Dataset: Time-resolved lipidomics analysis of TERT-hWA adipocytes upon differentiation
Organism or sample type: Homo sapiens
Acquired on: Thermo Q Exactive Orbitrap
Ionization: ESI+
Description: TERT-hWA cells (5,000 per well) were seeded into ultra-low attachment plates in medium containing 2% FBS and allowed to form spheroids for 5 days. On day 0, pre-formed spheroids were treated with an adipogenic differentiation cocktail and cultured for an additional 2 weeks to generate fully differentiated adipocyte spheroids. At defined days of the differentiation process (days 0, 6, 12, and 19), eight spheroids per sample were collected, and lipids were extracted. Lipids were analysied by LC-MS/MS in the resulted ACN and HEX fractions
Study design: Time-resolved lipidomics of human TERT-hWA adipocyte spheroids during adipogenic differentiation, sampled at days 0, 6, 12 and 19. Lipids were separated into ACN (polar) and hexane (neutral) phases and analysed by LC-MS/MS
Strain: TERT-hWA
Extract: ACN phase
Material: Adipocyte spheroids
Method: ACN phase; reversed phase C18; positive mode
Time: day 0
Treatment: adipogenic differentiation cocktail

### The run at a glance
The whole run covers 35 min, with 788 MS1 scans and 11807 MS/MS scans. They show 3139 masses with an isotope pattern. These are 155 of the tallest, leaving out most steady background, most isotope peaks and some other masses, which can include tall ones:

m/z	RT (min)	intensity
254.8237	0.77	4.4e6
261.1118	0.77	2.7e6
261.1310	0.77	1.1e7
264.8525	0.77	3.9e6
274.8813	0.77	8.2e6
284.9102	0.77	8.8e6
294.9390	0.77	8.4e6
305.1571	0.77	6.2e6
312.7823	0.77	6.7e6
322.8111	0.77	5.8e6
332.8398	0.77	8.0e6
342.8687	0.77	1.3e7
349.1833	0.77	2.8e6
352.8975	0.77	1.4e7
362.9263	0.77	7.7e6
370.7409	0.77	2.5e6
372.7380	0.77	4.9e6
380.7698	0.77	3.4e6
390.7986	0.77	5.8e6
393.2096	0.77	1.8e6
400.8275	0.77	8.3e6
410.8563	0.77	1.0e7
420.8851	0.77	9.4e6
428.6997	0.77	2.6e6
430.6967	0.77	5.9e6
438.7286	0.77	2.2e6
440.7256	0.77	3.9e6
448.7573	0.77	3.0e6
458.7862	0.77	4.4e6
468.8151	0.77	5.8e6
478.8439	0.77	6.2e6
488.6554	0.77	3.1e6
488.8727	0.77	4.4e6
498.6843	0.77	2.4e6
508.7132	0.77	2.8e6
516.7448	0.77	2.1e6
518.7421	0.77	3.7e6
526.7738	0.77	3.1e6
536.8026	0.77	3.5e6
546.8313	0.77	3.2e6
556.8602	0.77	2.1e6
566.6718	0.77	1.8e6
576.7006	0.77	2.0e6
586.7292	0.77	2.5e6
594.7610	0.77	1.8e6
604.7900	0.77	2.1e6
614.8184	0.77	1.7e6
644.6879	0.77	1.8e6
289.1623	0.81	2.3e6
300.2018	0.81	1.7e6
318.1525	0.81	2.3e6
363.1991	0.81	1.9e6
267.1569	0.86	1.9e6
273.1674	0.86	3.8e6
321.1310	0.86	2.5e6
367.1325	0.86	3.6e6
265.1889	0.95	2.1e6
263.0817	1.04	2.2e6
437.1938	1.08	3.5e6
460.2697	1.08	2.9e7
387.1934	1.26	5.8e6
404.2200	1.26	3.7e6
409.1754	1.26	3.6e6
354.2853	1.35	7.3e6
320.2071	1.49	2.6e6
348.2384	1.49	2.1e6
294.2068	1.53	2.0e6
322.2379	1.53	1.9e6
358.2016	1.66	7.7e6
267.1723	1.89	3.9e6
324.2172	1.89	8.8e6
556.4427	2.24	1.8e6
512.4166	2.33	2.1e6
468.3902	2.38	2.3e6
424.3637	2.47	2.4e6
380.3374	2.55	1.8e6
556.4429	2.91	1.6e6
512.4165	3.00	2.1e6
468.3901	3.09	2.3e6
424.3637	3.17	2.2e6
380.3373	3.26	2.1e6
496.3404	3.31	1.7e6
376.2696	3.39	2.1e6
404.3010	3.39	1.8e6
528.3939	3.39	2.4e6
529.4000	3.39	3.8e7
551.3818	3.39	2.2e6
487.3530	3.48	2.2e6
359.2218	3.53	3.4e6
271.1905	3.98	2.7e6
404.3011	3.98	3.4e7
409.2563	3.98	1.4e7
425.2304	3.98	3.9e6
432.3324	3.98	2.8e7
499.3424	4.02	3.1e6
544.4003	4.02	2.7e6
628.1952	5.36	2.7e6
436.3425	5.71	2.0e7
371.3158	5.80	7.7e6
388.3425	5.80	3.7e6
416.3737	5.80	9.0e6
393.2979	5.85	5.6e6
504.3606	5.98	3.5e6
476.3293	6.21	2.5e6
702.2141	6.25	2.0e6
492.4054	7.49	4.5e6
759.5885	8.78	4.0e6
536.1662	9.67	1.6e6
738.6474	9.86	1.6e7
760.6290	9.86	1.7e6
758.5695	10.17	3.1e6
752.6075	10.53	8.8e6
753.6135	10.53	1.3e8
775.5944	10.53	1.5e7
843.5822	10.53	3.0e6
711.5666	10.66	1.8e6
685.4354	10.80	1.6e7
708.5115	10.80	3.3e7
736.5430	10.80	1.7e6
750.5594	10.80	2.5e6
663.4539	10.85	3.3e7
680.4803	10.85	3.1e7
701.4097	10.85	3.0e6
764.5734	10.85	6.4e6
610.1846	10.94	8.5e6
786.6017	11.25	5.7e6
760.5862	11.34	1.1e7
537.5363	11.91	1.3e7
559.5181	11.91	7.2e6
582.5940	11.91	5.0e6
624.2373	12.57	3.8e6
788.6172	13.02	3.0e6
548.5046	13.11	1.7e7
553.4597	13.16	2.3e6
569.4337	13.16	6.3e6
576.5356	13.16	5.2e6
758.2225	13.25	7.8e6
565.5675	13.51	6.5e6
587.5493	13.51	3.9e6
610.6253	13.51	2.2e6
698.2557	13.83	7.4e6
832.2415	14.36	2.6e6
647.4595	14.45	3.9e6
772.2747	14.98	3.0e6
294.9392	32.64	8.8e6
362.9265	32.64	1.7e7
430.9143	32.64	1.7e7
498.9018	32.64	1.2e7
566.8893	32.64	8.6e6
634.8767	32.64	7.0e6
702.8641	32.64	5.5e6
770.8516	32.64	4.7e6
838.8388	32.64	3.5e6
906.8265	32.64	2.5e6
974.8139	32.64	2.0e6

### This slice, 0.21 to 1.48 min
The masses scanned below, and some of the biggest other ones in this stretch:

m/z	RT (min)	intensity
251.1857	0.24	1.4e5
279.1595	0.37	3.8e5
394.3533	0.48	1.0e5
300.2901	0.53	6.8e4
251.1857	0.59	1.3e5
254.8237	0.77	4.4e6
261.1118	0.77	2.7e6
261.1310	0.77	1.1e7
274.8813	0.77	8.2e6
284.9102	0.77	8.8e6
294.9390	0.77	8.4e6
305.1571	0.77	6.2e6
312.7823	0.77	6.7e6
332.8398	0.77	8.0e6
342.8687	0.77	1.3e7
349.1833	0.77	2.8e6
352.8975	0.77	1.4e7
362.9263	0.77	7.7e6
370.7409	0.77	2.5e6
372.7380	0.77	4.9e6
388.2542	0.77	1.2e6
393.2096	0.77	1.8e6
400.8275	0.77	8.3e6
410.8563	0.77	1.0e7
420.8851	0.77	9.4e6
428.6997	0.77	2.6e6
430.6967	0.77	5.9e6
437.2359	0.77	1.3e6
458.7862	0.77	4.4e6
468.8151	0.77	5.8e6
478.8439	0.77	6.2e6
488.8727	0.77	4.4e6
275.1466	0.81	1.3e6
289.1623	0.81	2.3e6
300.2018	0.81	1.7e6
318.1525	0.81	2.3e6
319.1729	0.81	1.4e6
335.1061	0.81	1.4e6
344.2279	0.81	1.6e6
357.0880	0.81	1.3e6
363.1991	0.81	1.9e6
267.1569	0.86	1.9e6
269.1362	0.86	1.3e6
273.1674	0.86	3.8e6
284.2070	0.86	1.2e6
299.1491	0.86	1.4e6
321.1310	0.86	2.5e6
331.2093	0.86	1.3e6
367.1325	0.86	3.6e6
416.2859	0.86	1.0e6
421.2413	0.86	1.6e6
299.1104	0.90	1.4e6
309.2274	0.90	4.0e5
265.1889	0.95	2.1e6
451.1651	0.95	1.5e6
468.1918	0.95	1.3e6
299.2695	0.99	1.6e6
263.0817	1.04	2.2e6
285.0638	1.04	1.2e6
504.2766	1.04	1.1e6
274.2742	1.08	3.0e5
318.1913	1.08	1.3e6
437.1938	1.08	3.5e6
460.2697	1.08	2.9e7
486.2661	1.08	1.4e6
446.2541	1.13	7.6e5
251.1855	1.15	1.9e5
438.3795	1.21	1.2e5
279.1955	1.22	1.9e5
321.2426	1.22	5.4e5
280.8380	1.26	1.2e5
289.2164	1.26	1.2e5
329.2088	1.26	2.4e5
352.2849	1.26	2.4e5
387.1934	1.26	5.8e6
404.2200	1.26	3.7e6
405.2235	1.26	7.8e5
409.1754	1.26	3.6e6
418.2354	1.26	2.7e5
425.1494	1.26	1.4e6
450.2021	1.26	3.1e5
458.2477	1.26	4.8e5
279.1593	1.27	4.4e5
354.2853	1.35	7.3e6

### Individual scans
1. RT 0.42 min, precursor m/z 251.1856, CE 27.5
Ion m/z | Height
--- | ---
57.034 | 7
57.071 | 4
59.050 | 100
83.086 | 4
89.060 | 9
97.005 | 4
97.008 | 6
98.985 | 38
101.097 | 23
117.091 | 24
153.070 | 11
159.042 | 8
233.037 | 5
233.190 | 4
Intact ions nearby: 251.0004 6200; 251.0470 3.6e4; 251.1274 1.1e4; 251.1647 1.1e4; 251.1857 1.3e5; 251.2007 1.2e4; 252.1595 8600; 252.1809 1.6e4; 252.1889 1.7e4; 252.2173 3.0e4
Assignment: C12H27O5+; most likely C12H26O5 as [M+H]+. No structure assigned. Likely class: Organooxygen compounds.
Annotated peaks: m/z 117.091 C6H13O2+ | m/z 101.097 C6H13O+ | m/z 89.060 C4H9O2+ | m/z 83.086 C6H11+ | m/z 59.050 C3H7O+ | m/z 57.071 C4H9+ | m/z 57.034 C3H5O+
Structure candidates for C12H26O5 [M+H]+, most likely first: Tetrapropylene glycol, CC(O)COC(C)COC(C)COC(C)CO (31%) | 1-[2-[2-(2-hydroxypropoxy)propoxy]propoxy]propan-2-ol, CC(O)COCC(C)OCC(C)OCC(C)O (6%) | 3-[3-[3-(3-hydroxypropoxy)propoxy]propoxy]propan-1-ol, OCCCOCCCOCCCOCCCO (5%) | CC(O)COC(C)COCC(C)OCC(C)O (3%) | other (55%)

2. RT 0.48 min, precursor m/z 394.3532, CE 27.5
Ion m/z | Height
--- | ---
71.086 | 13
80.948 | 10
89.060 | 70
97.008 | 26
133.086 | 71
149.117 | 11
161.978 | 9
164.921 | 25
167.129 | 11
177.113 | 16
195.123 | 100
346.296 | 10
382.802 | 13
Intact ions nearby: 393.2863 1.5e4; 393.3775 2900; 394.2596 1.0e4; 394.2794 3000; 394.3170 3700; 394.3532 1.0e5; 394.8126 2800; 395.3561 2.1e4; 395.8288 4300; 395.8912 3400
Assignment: C21H48NO5+; most likely C21H44O5 as [M+NH4]+. No structure assigned. Likely class: Organooxygen compounds.
Annotated peaks: m/z 346.296 C19H40NO4+ | m/z 195.123 C8H19O5+ | m/z 149.117 C7H17O3+ | m/z 71.086 C5H11+
Structure candidates for C21H44O5 [M+NH4]+, most likely first: 2-[2-[2-(2-tridecoxyethoxy)ethoxy]ethoxy]ethanol, CCCCCCCCCCCCCOCCOCCOCCOCCO (13%) | 2-[2-[2-(2-tridecan-7-yloxyethoxy)ethoxy]ethoxy]ethanol, CCCCCCC(CCCCCC)OCCOCCOCCOCCO (6%) | CCCCCCCCCCCC(C)OCCOCCOCCOCCO (in silico) (4%) | other (77%)

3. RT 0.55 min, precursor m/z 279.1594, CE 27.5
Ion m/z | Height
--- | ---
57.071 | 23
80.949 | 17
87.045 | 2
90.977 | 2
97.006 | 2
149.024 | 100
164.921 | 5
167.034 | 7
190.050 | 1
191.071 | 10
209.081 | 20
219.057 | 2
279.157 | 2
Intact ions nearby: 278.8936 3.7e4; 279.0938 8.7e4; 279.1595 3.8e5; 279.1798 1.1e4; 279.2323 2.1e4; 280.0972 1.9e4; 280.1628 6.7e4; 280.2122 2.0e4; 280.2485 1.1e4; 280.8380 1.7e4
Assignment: C16H23O4+; most likely C16H22O4 as [M+H]+. No structure assigned. Likely class: Benzene and substituted derivatives.
Annotated peaks: m/z 279.157 C16H23O4+ (precursor) | m/z 209.081 C11H13O4+ (loss of C5H10) | m/z 191.071 C11H11O3+ (loss of C5H12O) | m/z 167.034 C8H7O4+ | m/z 149.024 C8H5O3+ | m/z 57.071 C4H9+
Structure candidates for C16H22O4 [M+H]+, most likely first: 2-O-pentan-2-yl 1-O-propyl benzene-1,2-dicarboxylate, CCCOC(=O)c1ccccc1C(=O)OC(C)CCC (6%) | Dibutyl phthalate, CCCCOC(=O)c1ccccc1C(=O)OCCCC (4%) | Diisobutyl phthalate, CC(C)COC(=O)c1ccccc1C(=O)OCC(C)C (3%) | other (87%)

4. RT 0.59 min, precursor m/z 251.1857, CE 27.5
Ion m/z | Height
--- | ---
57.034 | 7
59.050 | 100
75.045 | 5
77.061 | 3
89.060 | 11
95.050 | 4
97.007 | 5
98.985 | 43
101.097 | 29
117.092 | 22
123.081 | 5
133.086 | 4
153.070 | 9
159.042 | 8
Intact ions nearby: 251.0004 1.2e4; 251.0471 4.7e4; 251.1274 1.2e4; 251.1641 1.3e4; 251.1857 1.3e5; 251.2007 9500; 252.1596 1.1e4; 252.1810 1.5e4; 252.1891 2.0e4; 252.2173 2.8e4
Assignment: C12H27O5+; most likely C12H26O5 as [M+H]+. No structure assigned. Likely class: Organooxygen compounds.
Annotated peaks: m/z 133.086 C6H13O3+ | m/z 123.081 C8H11O+ | m/z 117.092 C6H13O2+ | m/z 101.097 C6H13O+ | m/z 95.050 C6H7O+ | m/z 89.060 C4H9O2+ | m/z 75.045 C3H7O2+ | m/z 59.050 C3H7O+ | m/z 57.034 C3H5O+
Structure candidates for C12H26O5 [M+H]+, most likely first: Tetrapropylene glycol, CC(O)COC(C)COC(C)COC(C)CO (31%) | 1-[2-[2-(2-hydroxypropoxy)propoxy]propoxy]propan-2-ol, CC(O)COCC(C)OCC(C)OCC(C)O (6%) | 3-[3-[3-(3-hydroxypropoxy)propoxy]propoxy]propan-1-ol, OCCCOCCCOCCCOCCCO (5%) | CC(O)COC(C)COCC(C)OCC(C)O (3%) | other (55%)

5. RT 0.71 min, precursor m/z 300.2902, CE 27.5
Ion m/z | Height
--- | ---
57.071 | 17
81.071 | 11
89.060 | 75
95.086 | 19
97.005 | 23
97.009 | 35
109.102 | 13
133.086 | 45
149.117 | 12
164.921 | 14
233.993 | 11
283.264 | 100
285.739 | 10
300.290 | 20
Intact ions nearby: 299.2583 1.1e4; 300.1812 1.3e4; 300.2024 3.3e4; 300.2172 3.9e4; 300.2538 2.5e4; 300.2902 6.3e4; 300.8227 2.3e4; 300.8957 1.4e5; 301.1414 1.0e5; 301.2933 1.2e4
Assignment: The ion is C18H38NO2+.
Annotated peaks: m/z 300.290 C18H38NO2+ (precursor) | m/z 283.264 C18H35O2+ (loss of NH3) | m/z 109.102 C8H13+ | m/z 95.086 C7H11+ | m/z 81.071 C6H9+ | m/z 57.071 C4H9+

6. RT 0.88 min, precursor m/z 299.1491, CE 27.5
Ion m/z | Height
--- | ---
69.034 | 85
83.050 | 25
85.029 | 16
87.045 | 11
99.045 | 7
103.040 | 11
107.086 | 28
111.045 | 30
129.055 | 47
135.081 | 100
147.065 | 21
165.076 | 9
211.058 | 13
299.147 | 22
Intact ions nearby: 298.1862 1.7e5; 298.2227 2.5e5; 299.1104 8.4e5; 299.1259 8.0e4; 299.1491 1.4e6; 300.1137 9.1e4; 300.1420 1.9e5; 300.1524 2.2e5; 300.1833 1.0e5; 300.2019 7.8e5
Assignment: C15H23O6+; most likely C15H22O6 as [M+H]+. No structure assigned.
Annotated peaks: m/z 299.147 C15H23O6+ (precursor) | m/z 165.076 C6H13O5+ | m/z 147.065 C6H11O4+ | m/z 135.081 C9H11O+ | m/z 129.055 C6H9O3+ | m/z 111.045 C6H7O2+ | m/z 107.086 C8H11+ | m/z 103.040 C4H7O3+ | m/z 99.045 C5H7O2+ | m/z 87.045 C4H7O2+ | m/z 85.029 C4H5O2+ | m/z 83.050 C5H7O+ | m/z 69.034 C4H5O+
Structure candidates for C15H22O6 [M+H]+, most likely first: Cc1ccc(C2OCC(O)C(C(O)C(O)CO)O2)cc1C (14%) | Cc1ccc(C2OC(CO)C(O)C(C(O)CO)O2)cc1C (11%) | Cc1ccc(C2OCC(O)C(C(O)C(O)CO)O2)c(C)c1 (5%) | other (70%)

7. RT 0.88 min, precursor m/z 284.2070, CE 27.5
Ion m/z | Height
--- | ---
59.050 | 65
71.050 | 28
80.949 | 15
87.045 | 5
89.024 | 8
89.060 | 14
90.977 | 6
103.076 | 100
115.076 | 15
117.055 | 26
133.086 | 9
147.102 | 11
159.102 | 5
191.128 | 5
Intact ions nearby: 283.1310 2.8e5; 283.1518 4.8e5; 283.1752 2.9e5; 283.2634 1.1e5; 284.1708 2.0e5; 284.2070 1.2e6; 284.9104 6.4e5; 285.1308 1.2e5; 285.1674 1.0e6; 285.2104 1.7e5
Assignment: C12H30NO6+; most likely C12H26O6 as [M+NH4]+. No structure assigned.
Annotated peaks: m/z 191.128 C9H19O4+ | m/z 147.102 C7H15O3+ | m/z 133.086 C6H13O3+ | m/z 117.055 C5H9O3+ | m/z 115.076 C6H11O2+ | m/z 103.076 C5H11O2+ | m/z 89.060 C4H9O2+ | m/z 89.024 C3H5O3+ | m/z 87.045 C4H7O2+ | m/z 71.050 C4H7O+ | m/z 59.050 C3H7O+
Structure candidates for C12H26O6 [M+NH4]+, most likely first: 2,5,8,11,14,17-Hexaoxaoctadecane, COCCOCCOCCOCCOCCOC (21%) | other (79%)

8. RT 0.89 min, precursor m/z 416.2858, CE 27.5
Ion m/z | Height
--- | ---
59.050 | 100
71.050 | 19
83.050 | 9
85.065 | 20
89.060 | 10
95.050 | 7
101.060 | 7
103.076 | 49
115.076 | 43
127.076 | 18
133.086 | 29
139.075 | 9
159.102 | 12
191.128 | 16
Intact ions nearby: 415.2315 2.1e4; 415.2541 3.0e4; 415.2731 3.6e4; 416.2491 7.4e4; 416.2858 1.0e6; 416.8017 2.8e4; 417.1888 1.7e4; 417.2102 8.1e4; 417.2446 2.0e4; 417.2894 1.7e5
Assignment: C18H42NO9+; most likely C18H38O9 as [M+NH4]+. No structure assigned.
Annotated peaks: m/z 191.128 C9H19O4+ | m/z 159.102 C8H15O3+ | m/z 139.075 C8H11O2+ | m/z 133.086 C6H13O3+ | m/z 127.076 C7H11O2+ | m/z 115.076 C6H11O2+ | m/z 103.076 C5H11O2+ | m/z 101.060 C5H9O2+ | m/z 95.050 C6H7O+ | m/z 89.060 C4H9O2+ | m/z 85.065 C5H9O+ | m/z 83.050 C5H7O+ | m/z 71.050 C4H7O+ | m/z 59.050 C3H7O+
Structure candidates for C18H38O9 [M+NH4]+, most likely first: COCC(OC)C(OC)C(OC)C(OC)C(OC)C(OC)C(COC)OC (in silico) (11%) | COCC(OC)C(OC)C(COC)OC(COC)C(OC)C(COC)OC (in silico) (3%) | other (86%)

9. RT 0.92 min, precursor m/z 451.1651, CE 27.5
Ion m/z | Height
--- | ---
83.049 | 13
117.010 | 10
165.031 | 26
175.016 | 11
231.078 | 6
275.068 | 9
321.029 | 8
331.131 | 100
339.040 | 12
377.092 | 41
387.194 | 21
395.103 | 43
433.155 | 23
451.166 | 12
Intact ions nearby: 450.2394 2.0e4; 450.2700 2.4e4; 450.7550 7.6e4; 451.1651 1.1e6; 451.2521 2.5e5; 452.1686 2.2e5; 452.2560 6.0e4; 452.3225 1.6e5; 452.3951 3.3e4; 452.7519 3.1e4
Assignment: Level 4: C19H33O8P2+.
Annotated peaks: m/z 451.166 C19H33O8P2+ (precursor) | m/z 433.155 C19H31O7P2+ (loss of H2O) | m/z 395.103 C15H25O8P2+ (loss of C4H8) | m/z 377.092 C15H23O7P2+ (loss of C4H10O) | m/z 339.040 C11H17O8P2+ | m/z 321.029 C11H15O7P2+ | m/z 231.078 C10H16O4P+ | m/z 175.016 C6H8O4P+ | m/z 165.031 C5H10O4P+ | m/z 83.049 C5H7O+

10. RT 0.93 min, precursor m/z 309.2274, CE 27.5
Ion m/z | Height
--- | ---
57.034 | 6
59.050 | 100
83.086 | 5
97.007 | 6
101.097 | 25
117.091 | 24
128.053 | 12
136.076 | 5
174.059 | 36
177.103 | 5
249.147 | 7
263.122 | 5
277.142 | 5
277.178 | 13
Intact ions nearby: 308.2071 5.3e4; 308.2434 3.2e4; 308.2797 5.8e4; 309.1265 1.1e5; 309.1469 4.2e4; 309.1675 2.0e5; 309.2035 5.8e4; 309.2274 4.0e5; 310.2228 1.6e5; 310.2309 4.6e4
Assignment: C15H33O6+; most likely C15H32O6 as [M+H]+. No structure assigned.
Annotated peaks: m/z 117.091 C6H13O2+ | m/z 101.097 C6H13O+ | m/z 83.086 C6H11+ | m/z 59.050 C3H7O+ | m/z 57.034 C3H5O+

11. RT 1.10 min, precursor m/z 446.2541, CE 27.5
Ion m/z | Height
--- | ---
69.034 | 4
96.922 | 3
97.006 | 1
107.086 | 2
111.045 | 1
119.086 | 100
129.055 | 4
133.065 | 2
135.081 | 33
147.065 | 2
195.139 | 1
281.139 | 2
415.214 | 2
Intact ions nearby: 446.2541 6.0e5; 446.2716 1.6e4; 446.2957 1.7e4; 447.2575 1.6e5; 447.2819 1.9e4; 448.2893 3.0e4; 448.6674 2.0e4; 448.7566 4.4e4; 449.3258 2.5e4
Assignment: The ion is C25H36NO6+.
Annotated peaks: m/z 135.081 C9H11O+ | m/z 119.086 C9H11+

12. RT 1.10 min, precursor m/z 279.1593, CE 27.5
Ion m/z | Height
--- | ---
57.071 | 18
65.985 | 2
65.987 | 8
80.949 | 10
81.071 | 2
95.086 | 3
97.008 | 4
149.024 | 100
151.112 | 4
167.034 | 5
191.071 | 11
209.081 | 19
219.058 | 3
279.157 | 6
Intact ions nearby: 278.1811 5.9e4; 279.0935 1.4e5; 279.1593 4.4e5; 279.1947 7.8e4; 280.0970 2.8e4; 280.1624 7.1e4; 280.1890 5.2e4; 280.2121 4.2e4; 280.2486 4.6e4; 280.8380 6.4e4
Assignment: C16H23O4+; most likely C16H22O4 as [M+H]+. No structure assigned. Likely class: Benzene and substituted derivatives.
Annotated peaks: m/z 279.157 C16H23O4+ (precursor) | m/z 209.081 C11H13O4+ (loss of C5H10) | m/z 191.071 C11H11O3+ (loss of C5H12O) | m/z 167.034 C8H7O4+ | m/z 151.112 C10H15O+ | m/z 149.024 C8H5O3+ | m/z 57.071 C4H9+
Structure candidates for C16H22O4 [M+H]+, most likely first: 2-O-pentan-2-yl 1-O-propyl benzene-1,2-dicarboxylate, CCCOC(=O)c1ccccc1C(=O)OC(C)CCC (6%) | Dibutyl phthalate, CCCCOC(=O)c1ccccc1C(=O)OCCCC (4%) | Diisobutyl phthalate, CC(C)COC(=O)c1ccccc1C(=O)OCC(C)C (3%) | other (87%)

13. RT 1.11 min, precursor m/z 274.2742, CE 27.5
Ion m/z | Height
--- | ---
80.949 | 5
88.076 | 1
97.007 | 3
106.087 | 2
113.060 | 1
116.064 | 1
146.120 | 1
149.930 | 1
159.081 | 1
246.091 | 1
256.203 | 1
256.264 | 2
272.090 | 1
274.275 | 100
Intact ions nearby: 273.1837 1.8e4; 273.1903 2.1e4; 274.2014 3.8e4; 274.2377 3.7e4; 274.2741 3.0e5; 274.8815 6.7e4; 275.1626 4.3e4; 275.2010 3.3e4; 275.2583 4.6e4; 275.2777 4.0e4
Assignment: The ion is C16H36NO2+. A better scan would help confirm this.

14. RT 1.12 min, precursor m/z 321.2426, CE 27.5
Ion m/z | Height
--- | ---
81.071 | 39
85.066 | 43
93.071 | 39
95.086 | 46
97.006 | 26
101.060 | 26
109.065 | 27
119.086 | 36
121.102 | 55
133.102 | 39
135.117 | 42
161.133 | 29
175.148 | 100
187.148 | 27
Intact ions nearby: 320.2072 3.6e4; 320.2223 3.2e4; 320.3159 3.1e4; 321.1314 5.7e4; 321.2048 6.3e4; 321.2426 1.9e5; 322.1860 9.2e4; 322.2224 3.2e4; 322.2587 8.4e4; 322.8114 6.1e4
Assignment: The ion is C20H33O3+.
Annotated peaks: m/z 187.148 C14H19+ | m/z 175.148 C13H19+ | m/z 161.133 C12H17+ | m/z 135.117 C10H15+ | m/z 133.102 C10H13+ | m/z 121.102 C9H13+ | m/z 119.086 C9H11+ | m/z 109.065 C7H9O+ | m/z 101.060 C5H9O2+ | m/z 95.086 C7H11+ | m/z 93.071 C7H9+ | m/z 85.066 C5H9O+ | m/z 81.071 C6H9+

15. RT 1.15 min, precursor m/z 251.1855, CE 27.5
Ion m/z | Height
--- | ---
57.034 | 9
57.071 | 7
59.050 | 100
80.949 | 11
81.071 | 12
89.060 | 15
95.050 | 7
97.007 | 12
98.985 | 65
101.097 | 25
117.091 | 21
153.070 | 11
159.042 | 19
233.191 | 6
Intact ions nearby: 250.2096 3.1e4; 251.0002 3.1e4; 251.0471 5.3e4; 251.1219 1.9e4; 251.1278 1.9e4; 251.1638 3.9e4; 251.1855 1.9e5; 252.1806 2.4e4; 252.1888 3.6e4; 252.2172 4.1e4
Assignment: C12H27O5+; most likely C12H26O5 as [M+H]+. No structure assigned. Likely class: Organooxygen compounds.
Annotated peaks: m/z 117.091 C6H13O2+ | m/z 101.097 C6H13O+ | m/z 95.050 C6H7O+ | m/z 89.060 C4H9O2+ | m/z 81.071 C6H9+ | m/z 59.050 C3H7O+ | m/z 57.071 C4H9+ | m/z 57.034 C3H5O+
Structure candidates for C12H26O5 [M+H]+, most likely first: Tetrapropylene glycol, CC(O)COC(C)COC(C)COC(C)CO (31%) | 1-[2-[2-(2-hydroxypropoxy)propoxy]propoxy]propan-2-ol, CC(O)COCC(C)OCC(C)OCC(C)O (6%) | 3-[3-[3-(3-hydroxypropoxy)propoxy]propoxy]propan-1-ol, OCCCOCCCOCCCOCCCO (5%) | CC(O)COC(C)COCC(C)OCC(C)O (3%) | other (55%)

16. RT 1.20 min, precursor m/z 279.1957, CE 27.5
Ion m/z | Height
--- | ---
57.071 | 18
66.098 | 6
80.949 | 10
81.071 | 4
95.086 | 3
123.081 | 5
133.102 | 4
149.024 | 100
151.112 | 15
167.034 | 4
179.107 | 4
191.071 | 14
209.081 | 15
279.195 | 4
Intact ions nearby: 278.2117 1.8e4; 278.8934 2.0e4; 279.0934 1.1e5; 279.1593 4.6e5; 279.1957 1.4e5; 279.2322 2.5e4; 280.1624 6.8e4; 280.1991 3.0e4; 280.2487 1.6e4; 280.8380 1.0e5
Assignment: The ion is C17H27O3+. The spectrum may be mixed.

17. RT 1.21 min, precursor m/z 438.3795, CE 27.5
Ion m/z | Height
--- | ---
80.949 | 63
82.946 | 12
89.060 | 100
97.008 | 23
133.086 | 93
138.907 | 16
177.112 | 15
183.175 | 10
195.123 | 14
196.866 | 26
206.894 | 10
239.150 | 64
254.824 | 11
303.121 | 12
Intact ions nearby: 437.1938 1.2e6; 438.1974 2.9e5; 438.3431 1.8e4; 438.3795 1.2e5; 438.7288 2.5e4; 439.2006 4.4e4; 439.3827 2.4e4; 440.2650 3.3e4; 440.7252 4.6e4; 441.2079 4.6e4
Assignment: Tentative composition C23H52NO6+. The spectrum may be mixed.
Annotated peaks: m/z 239.150 C10H23O6+ | m/z 195.123 C8H19O5+ | m/z 183.175 C12H23O+
Structure candidates for C23H48O6 [M+NH4]+, most likely first: 2-[2-[2-[2-(2-tridecoxyethoxy)ethoxy]ethoxy]ethoxy]ethanol, CCCCCCCCCCCCCOCCOCCOCCOCCOCCO (14%) | other (86%)

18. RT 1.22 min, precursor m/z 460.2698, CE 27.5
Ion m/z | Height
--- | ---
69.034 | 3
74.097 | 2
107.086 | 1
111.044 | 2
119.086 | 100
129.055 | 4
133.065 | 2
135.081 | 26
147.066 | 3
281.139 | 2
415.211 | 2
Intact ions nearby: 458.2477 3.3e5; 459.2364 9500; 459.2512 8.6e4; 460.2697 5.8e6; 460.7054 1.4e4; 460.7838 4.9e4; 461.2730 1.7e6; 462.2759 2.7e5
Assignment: Precursor ion composition C26H38NO6+; no structure assigned.
Annotated peaks: m/z 135.081 C9H11O+ | m/z 119.086 C9H11+

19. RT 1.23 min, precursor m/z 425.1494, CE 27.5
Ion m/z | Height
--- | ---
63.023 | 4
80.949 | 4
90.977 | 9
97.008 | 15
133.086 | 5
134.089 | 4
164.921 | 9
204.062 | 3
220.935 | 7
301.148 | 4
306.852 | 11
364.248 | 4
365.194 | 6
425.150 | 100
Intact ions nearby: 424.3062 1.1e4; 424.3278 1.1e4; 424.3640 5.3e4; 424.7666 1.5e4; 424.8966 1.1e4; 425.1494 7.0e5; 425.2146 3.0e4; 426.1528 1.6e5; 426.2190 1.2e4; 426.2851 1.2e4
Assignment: Small ions: 133.086 C6H13O3+, 63.023 C5H3+.

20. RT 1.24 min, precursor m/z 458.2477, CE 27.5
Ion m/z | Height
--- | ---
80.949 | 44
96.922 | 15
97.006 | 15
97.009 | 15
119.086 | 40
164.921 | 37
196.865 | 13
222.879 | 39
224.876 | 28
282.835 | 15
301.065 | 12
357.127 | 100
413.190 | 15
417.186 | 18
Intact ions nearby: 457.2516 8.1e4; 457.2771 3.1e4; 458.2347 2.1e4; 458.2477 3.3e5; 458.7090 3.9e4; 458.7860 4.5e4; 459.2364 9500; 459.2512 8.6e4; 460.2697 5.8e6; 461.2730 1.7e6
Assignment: Precursor loses C2H7N to 413.190. Small ions: 119.086 C9H11+.

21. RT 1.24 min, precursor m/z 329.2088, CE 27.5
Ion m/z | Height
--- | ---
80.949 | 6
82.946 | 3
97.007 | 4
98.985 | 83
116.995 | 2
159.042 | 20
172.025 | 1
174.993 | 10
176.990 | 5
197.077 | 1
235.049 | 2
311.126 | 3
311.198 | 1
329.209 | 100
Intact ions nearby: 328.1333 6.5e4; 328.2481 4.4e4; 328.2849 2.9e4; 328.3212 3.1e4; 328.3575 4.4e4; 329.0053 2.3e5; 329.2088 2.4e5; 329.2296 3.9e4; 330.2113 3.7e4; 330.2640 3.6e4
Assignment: The ion is C19H30NaO3+. Another ion of the same compound would help confirm this.
Annotated peaks: m/z 329.209 C19H30NaO3+ (precursor) | m/z 159.042 C8H8NaO2+

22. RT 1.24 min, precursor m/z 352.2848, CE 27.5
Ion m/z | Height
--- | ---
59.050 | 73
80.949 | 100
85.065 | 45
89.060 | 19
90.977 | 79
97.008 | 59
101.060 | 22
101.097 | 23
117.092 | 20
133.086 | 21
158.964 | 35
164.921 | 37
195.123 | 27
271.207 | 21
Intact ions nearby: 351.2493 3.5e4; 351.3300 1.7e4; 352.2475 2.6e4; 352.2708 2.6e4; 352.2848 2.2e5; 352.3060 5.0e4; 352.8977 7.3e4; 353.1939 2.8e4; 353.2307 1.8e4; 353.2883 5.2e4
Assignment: Small ions: 133.086 C6H13O3+, 117.092 C6H13O2+, 101.097 C6H13O+, 101.060 C5H9O2+, 89.060 C4H9O2+, 85.065 C5H9O+.

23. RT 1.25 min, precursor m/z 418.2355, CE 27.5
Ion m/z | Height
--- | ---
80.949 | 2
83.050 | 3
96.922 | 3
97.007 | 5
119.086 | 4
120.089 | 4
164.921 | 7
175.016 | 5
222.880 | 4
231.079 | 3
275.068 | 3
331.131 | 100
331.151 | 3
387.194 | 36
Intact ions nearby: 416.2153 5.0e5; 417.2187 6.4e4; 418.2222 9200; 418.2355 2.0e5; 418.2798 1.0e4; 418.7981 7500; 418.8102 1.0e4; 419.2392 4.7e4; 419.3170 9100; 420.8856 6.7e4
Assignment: Precursor loses CH5N to 387.194. Formula candidates: C20H37NO6P+, score 0.58. Top candidate: [M+H]+ of C20H36NO6P. Assuming C20H37NO6P+: assigned product ions: 387.194 C19H32O6P+, 331.131 C15H24O6P+, 175.016 C6H8O4P+, 119.086 C9H11+.

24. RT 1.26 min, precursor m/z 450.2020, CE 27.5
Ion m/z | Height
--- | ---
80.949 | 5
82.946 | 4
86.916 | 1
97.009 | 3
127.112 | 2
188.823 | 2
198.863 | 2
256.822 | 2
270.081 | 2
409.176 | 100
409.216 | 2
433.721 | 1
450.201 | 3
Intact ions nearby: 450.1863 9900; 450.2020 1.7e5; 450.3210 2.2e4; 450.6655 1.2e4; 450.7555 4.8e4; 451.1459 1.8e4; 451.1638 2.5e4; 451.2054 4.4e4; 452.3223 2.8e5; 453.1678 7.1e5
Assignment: Formula candidates: C23H30F2N3O2S+, score 0.85. Top candidate: [M+H]+ of C23H29F2N3O2S.

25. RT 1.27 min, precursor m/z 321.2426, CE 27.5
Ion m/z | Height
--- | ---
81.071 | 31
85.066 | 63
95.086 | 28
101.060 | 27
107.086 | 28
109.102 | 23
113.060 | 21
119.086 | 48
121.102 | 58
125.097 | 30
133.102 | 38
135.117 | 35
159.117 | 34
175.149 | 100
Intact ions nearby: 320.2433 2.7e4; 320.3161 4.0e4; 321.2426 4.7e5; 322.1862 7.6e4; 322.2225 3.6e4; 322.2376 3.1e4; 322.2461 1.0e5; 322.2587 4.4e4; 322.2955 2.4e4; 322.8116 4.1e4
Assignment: C20H33O3+; most likely C20H32O3 as [M+H]+. No structure assigned.
Annotated peaks: m/z 175.149 C13H19+ | m/z 159.117 C12H15+ | m/z 135.117 C10H15+ | m/z 133.102 C10H13+ | m/z 125.097 C8H13O+ | m/z 121.102 C9H13+ | m/z 119.086 C9H11+ | m/z 113.060 C6H9O2+ | m/z 109.102 C8H13+ | m/z 107.086 C8H11+ | m/z 101.060 C5H9O2+ | m/z 95.086 C7H11+ | m/z 85.066 C5H9O+ | m/z 81.071 C6H9+

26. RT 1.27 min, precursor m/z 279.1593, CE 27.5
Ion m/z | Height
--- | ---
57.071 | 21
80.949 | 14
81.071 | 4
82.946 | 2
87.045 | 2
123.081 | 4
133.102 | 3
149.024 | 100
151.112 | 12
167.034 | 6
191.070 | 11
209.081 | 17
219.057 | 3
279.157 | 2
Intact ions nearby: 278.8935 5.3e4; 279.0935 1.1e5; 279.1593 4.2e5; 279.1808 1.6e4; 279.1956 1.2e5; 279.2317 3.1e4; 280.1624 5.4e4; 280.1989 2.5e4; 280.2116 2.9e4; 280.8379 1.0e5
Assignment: C16H23O4+; most likely C16H22O4 as [M+H]+. No structure assigned. Likely class: Benzene and substituted derivatives.
Annotated peaks: m/z 279.157 C16H23O4+ (precursor) | m/z 209.081 C11H13O4+ (loss of C5H10) | m/z 191.070 C11H11O3+ (loss of C5H12O) | m/z 167.034 C8H7O4+ | m/z 151.112 C10H15O+ | m/z 149.024 C8H5O3+ | m/z 57.071 C4H9+
Structure candidates for C16H22O4 [M+H]+, most likely first: 2-O-pentan-2-yl 1-O-propyl benzene-1,2-dicarboxylate, CCCOC(=O)c1ccccc1C(=O)OC(C)CCC (5%) | Dibutyl phthalate, CCCCOC(=O)c1ccccc1C(=O)OCCCC (4%) | Diisobutyl phthalate, CC(C)COC(=O)c1ccccc1C(=O)OCC(C)C (3%) | other (88%)

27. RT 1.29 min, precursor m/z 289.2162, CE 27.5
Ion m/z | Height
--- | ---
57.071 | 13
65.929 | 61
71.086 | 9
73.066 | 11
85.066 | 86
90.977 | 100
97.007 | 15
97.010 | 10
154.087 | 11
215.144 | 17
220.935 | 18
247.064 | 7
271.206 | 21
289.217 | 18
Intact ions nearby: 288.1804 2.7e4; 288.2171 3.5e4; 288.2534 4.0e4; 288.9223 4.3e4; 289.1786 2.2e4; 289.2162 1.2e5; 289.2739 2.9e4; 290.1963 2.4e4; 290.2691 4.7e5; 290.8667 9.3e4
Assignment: Tentative composition C19H29O2+. The call may need more than this one scan. Some main peaks are unassigned, so the spectrum may be mixed.

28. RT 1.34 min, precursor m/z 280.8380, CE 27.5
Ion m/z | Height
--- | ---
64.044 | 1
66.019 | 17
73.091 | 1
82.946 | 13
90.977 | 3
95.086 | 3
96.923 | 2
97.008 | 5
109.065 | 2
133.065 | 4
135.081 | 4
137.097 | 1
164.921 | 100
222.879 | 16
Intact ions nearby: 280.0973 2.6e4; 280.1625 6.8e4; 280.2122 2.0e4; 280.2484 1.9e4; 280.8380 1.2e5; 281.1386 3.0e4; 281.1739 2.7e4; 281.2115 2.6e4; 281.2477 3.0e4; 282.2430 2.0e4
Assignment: Reads as inorganic or metal-containing ion. The spectrum may be mixed.

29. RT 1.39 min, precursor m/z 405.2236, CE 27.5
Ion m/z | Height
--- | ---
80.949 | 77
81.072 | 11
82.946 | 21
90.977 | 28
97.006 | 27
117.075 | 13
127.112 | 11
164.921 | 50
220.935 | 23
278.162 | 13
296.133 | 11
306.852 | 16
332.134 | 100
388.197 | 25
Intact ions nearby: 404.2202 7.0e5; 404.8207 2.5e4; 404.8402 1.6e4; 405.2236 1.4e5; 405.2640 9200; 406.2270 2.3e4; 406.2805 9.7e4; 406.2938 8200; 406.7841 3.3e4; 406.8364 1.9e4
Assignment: Precursor loses NH3 to 388.197. Small ions: 127.112 C8H15O+.

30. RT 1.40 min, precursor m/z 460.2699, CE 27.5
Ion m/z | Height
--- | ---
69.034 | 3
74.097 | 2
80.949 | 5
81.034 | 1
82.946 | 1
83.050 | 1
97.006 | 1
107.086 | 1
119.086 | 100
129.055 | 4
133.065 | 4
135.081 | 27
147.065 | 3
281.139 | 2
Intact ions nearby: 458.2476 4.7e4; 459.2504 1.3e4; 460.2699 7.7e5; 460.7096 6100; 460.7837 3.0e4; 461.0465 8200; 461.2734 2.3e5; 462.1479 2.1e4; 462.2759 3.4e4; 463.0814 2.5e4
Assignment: Formula only (level 4): ion C26H38NO6+; adduct uncertain.
Annotated peaks: m/z 135.081 C9H11O+ | m/z 133.065 C9H9O+ | m/z 129.055 C6H9O3+ | m/z 119.086 C9H11+

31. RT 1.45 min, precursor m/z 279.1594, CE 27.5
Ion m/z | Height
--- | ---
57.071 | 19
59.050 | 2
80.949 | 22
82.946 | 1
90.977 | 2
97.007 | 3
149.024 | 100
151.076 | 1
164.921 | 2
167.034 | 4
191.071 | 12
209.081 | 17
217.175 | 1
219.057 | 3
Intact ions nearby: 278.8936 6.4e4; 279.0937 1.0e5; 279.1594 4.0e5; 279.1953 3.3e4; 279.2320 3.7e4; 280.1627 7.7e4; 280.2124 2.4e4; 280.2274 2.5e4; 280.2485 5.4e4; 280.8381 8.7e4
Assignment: C16H23O4+; most likely C16H22O4 as [M+H]+. No structure assigned. Likely class: Benzene and substituted derivatives.
Annotated peaks: m/z 209.081 C11H13O4+ (loss of C5H10) | m/z 191.071 C11H11O3+ (loss of C5H12O) | m/z 167.034 C8H7O4+ | m/z 149.024 C8H5O3+ | m/z 57.071 C4H9+
Structure candidates for C16H22O4 [M+H]+, most likely first: 2-O-pentan-2-yl 1-O-propyl benzene-1,2-dicarboxylate, CCCOC(=O)c1ccccc1C(=O)OC(C)CCC (6%) | Dibutyl phthalate, CCCCOC(=O)c1ccccc1C(=O)OCCCC (4%) | Diisobutyl phthalate, CC(C)COC(=O)c1ccccc1C(=O)OCC(C)C (3%) | other (87%)

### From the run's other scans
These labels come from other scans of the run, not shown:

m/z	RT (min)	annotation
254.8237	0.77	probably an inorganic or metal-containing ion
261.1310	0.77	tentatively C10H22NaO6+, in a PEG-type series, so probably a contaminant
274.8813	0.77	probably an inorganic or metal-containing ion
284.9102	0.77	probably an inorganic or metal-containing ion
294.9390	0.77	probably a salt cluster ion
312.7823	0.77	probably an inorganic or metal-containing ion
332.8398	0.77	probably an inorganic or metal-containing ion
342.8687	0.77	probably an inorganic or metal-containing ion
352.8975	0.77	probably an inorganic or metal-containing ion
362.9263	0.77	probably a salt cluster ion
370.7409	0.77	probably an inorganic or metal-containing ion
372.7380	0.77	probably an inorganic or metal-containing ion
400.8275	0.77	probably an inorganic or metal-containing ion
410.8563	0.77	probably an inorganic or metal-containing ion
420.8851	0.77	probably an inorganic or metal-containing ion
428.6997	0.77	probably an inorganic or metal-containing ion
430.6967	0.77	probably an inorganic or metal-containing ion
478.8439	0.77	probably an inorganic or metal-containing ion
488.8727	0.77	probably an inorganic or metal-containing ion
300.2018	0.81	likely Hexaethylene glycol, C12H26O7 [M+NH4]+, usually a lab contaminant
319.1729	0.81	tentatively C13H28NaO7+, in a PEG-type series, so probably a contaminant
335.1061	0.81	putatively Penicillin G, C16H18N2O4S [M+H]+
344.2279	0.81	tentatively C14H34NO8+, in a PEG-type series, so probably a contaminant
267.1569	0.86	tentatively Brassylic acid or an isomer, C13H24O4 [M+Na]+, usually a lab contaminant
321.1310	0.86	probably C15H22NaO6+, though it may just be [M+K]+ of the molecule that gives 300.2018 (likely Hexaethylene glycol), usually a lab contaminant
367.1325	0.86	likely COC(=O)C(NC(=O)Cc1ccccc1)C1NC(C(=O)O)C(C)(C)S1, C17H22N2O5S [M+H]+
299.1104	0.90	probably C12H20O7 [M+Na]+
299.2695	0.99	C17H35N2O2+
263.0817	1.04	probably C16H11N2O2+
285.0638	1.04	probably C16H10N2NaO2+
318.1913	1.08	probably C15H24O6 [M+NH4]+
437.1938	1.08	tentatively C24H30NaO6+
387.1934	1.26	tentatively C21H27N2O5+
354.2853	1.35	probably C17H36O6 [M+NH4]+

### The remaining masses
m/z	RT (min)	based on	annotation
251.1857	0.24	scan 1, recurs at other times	probably C12H26O5 [M+H]+ (perhaps background, or a peak's tail)
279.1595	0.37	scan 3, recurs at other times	probably C16H22O4 [M+H]+ (perhaps background, or a peak's tail)
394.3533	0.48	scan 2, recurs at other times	probably C21H44O5 [M+NH4]+ (perhaps background, or a peak's tail)
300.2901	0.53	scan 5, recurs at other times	C18H38NO2+ (perhaps background, or a peak's tail)
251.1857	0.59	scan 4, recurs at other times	probably C12H26O5 [M+H]+ (perhaps background, or a peak's tail)
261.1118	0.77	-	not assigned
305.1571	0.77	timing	probably [M+Na]+ of the molecule that gives 300.2018 (likely Hexaethylene glycol), usually a lab contaminant
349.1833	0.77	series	likely an ethoxylated polymer, in a series 44.026 Da apart in neutral mass
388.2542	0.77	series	likely an ethoxylated polymer, in a series 44.026 Da apart in neutral mass
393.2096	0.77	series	likely an ethoxylated polymer, in a series 44.026 Da apart in neutral mass
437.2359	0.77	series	likely an ethoxylated polymer, in a series 44.026 Da apart in neutral mass
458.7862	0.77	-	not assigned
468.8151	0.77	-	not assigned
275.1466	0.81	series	likely an ethoxylated polymer, in a series 44.026 Da apart in neutral mass
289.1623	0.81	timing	probably [M+Na]+ of the molecule that gives 284.2070 (C12H26O6), in a PEG-type series, so probably a contaminant
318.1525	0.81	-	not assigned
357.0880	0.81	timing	probably [M+Na]+ of the molecule that gives 335.1061 (putatively Penicillin G)
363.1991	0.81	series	likely an ethoxylated polymer, in a series 44.026 Da apart in neutral mass
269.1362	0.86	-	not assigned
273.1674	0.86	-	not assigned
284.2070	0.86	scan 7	probably C12H26O6 [M+NH4]+, in a PEG-type series, so probably a contaminant
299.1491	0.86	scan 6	probably C15H22O6 [M+H]+
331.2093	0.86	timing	probably [M+Na]+ of the molecule that gives 309.2274 (C15H32O6)
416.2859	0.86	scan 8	probably C18H38O9 [M+NH4]+, in a PEG-type series, so probably a contaminant
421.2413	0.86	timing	probably [M+Na]+ of the molecule that gives 416.2859 (C18H38O9), in a PEG-type series, so probably a contaminant
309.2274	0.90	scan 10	probably C15H32O6 [M+H]+
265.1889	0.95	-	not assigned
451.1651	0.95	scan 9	C19H33O8P2+
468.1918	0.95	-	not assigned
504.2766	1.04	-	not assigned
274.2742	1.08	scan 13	probably C16H36NO2+
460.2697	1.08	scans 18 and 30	C26H38NO6+
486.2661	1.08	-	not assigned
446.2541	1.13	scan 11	C25H36NO6+
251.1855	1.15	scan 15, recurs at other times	probably C12H26O5 [M+H]+ (perhaps background, or a peak's tail)
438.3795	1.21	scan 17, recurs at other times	tentatively C23H52NO6+ (the spectrum may be mixed) (perhaps background, or a peak's tail)
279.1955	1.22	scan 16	probably C17H27O3+ (the spectrum may be mixed)
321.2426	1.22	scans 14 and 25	probably C20H32O3 [M+H]+
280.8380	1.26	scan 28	probably an inorganic or metal-containing ion
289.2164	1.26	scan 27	tentatively C19H29O2+ (the spectrum may be mixed)
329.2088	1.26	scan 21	probably C19H30NaO3+
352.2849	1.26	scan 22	not assigned
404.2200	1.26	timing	probably [M+NH4]+ of the molecule that gives 387.1934 (tentatively C21H26N2O5)
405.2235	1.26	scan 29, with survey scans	probably an isotope peak of 404.2200
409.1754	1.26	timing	probably [M+Na]+ of the molecule that gives 387.1934 (tentatively C21H26N2O5)
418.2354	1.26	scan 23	not assigned
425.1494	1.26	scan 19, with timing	probably [M+K]+ of the molecule that gives 387.1934 (tentatively C21H26N2O5)
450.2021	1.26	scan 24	not assigned
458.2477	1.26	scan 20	not assigned
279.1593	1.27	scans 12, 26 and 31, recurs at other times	probably C16H22O4 [M+H]+ (perhaps background, or a peak's tail)

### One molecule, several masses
- At 0.81 min, 2 masses probably come from one molecule, likely Hexaethylene glycol (C12H26O7), usually a lab contaminant: 300.2018 [M+NH4]+ and 305.1571 [M+Na]+.
- At 0.81 min, 2 masses probably come from one molecule, putatively Penicillin G (C16H18N2O4S): 335.1061 [M+H]+ and 357.0880 [M+Na]+.
- At 0.86 min, 2 masses probably come from one molecule, C12H26O6, in a PEG-type series, so probably a contaminant: 284.2070 [M+NH4]+ and 289.1623 [M+Na]+.
- At 0.86 min, 2 masses probably come from one molecule, C18H38O9, in a PEG-type series, so probably a contaminant: 416.2859 [M+NH4]+ and 421.2413 [M+Na]+.
- At 0.90 min, 2 masses probably come from one molecule, C15H32O6: 309.2274 [M+H]+ and 331.2093 [M+Na]+.
- At 1.26 min, 4 masses probably come from one molecule, C21H26N2O5: 387.1934 [M+H]+, 409.1754 [M+Na]+, 404.2200 [M+NH4]+ and 425.1494 [M+K]+.